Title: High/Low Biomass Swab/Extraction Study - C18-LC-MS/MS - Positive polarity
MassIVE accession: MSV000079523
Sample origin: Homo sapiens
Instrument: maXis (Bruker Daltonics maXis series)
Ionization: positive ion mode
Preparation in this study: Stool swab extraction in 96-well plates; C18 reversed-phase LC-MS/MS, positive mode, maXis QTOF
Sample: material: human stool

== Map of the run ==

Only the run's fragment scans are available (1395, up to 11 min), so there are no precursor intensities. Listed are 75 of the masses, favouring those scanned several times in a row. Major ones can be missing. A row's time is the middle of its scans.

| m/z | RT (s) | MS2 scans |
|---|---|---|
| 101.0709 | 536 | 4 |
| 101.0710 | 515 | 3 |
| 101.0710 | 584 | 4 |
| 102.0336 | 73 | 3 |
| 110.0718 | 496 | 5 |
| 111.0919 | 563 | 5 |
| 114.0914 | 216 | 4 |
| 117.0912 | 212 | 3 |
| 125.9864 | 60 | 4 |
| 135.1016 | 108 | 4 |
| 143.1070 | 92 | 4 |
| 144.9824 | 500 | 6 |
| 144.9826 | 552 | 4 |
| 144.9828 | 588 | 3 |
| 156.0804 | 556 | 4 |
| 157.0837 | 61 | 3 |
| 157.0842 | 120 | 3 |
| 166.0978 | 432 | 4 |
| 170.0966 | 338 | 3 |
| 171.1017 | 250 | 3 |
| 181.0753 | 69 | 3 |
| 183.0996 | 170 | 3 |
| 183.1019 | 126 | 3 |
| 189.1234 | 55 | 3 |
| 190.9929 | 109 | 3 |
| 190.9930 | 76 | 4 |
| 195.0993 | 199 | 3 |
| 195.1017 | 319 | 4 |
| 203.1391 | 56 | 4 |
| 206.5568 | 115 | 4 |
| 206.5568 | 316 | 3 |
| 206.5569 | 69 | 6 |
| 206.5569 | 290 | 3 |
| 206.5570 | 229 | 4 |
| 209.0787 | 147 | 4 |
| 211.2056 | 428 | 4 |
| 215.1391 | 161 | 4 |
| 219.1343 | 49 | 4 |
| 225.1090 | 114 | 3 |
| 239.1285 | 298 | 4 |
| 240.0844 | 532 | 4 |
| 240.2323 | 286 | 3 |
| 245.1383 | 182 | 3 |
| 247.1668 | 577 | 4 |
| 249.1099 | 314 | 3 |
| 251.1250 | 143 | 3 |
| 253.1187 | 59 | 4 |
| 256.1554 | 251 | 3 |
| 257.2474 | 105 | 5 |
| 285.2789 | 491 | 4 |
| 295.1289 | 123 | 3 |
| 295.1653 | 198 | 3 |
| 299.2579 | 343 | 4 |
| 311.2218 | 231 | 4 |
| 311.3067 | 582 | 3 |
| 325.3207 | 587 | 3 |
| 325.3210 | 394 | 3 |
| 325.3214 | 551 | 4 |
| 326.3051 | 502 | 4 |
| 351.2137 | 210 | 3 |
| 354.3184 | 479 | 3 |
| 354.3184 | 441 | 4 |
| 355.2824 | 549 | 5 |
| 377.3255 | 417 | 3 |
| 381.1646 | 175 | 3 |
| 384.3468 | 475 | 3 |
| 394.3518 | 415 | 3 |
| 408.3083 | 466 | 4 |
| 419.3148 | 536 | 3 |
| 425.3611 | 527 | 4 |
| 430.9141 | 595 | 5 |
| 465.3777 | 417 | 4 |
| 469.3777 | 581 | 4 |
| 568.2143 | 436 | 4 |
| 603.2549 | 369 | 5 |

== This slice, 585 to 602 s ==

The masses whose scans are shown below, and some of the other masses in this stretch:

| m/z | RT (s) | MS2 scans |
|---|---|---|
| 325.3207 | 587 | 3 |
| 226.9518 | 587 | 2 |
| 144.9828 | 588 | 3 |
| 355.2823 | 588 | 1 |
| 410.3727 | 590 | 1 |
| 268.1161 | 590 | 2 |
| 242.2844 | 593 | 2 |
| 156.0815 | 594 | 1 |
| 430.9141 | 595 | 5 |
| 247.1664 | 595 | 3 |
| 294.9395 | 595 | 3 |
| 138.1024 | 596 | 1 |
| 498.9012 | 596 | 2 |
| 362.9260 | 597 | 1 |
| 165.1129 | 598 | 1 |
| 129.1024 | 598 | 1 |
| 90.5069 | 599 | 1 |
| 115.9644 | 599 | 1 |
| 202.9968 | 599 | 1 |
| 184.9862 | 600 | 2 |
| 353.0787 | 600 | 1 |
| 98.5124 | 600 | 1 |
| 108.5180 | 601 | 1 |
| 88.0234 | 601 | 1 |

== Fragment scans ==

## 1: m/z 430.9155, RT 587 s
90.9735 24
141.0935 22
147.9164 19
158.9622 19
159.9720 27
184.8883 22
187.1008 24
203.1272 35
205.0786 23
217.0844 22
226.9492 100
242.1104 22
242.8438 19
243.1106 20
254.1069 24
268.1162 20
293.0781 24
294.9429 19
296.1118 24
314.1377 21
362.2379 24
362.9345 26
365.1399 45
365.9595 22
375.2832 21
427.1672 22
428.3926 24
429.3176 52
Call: Likely salt cluster ion. This scan alone may not settle the call.

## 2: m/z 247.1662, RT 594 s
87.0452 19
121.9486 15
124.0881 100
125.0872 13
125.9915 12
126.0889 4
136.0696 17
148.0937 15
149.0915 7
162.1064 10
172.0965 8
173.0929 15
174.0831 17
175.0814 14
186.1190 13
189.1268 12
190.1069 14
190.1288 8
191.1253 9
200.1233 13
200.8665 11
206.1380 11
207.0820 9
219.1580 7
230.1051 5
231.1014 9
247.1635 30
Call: The ion at 124.0881 would be the monomer if this is a proton-bound dimer. By mass alone: 149.0915 C5H13N2O3+, 87.0452 C4H7O2+. Ranked ion formulas (unconfirmed): C11H23N2O4+, score 0.08.

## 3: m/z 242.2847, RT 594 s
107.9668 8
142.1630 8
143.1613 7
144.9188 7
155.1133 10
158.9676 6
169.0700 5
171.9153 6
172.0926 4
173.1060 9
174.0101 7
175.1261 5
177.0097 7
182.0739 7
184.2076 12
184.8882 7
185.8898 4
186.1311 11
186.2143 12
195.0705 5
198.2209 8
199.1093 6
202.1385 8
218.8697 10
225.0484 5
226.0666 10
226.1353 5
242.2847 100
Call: Ion formula probably C16H36N+.

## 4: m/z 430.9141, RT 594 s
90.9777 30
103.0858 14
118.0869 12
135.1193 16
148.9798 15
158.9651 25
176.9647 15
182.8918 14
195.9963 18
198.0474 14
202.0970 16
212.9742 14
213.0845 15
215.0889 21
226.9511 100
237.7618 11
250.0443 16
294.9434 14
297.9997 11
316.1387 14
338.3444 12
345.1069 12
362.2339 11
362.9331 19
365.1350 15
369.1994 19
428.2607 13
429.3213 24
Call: Likely salt cluster ion. This scan alone may not settle the call.

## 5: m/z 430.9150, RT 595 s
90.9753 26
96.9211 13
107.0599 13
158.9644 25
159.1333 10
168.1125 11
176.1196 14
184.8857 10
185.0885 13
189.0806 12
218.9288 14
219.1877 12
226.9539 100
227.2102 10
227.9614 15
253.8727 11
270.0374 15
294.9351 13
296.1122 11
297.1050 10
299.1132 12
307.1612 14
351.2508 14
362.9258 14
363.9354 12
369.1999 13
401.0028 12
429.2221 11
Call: Likely salt cluster ion. This scan alone may not settle the call.

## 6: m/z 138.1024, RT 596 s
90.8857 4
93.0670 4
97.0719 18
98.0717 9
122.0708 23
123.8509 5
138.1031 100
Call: Ion formula probably C7H12N3+.
Peak assignments: 98.0717 C4H8N3+ (C3H4 lost); 122.0708 C6H8N3+ (CH4 lost); 138.1031 C7H12N3+ precursor

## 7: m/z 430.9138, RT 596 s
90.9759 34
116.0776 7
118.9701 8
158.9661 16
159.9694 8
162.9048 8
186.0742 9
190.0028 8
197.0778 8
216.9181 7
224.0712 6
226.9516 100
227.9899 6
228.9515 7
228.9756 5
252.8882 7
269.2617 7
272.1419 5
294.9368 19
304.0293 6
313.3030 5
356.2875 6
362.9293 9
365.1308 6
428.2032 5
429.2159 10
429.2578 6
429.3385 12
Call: Likely salt cluster ion. This scan alone may not settle the call.

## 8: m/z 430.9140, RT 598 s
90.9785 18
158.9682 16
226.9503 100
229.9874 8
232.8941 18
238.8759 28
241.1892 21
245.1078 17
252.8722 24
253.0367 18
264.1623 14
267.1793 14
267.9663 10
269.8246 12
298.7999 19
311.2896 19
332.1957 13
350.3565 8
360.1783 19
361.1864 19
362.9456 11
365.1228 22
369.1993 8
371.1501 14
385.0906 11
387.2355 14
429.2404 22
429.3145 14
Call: Likely salt cluster ion. This scan alone may not settle the call.

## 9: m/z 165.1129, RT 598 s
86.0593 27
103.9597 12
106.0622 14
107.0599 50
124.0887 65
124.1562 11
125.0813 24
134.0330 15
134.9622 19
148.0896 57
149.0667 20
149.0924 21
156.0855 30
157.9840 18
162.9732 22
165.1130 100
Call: Ion formula probably C8H13N4+. This scan alone may not settle the call.

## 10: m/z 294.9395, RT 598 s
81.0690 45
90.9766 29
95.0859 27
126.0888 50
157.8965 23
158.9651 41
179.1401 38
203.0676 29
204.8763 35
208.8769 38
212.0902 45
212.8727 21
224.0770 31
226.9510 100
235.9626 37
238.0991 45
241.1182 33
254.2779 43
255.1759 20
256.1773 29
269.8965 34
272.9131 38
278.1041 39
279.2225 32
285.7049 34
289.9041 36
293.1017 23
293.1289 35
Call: Likely salt cluster ion. This scan alone may not settle the call.

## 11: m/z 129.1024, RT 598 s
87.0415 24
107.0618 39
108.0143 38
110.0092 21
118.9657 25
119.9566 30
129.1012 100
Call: Ion formula probably C6H13N2O+.

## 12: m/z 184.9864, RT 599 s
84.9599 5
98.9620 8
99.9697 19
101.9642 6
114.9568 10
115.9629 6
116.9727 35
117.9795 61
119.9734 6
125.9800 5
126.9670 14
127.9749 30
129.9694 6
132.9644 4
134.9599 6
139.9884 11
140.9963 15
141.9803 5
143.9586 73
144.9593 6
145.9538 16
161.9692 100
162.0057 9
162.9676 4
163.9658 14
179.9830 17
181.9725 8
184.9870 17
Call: Likely inorganic or metal-containing ion.

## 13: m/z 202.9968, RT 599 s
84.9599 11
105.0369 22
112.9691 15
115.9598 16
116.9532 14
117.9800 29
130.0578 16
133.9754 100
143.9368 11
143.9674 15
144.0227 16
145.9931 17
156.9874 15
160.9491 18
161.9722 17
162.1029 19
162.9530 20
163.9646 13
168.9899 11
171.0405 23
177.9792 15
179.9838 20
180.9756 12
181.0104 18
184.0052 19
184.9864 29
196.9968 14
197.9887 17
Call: Precursor loses H2O to 184.9864, C3H6 to 160.9491.

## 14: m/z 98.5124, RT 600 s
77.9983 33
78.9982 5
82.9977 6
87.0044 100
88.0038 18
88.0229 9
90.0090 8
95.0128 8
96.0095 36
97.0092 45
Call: Unknown.

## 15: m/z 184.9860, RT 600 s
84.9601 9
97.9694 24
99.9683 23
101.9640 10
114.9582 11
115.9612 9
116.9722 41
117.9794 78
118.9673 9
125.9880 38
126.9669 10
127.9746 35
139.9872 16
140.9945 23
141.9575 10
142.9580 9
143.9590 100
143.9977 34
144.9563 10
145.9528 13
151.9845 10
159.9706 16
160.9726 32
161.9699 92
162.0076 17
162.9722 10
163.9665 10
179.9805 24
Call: Likely inorganic or metal-containing ion.

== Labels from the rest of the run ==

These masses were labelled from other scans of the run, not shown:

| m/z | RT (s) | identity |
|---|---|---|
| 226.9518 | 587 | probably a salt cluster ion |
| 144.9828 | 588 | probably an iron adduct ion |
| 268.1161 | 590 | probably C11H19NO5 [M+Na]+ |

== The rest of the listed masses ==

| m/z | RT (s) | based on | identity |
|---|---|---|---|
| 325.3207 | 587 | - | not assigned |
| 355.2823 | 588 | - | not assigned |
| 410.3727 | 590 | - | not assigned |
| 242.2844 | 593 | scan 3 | tentatively C16H36N+ |
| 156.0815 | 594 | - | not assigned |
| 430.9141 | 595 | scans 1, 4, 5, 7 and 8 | probably a salt cluster ion |
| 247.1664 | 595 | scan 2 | not assigned |
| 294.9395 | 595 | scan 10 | probably a salt cluster ion |
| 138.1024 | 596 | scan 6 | tentatively C7H12N3+ |
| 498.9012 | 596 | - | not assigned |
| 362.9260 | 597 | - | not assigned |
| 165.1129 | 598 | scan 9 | tentatively C8H13N4+ |
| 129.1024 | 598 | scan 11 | tentatively C6H13N2O+ |
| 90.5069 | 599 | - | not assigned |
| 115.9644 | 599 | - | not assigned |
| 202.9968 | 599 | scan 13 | not assigned |
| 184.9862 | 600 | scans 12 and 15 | probably an inorganic or metal-containing ion |
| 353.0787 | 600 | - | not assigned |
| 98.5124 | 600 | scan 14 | not assigned |
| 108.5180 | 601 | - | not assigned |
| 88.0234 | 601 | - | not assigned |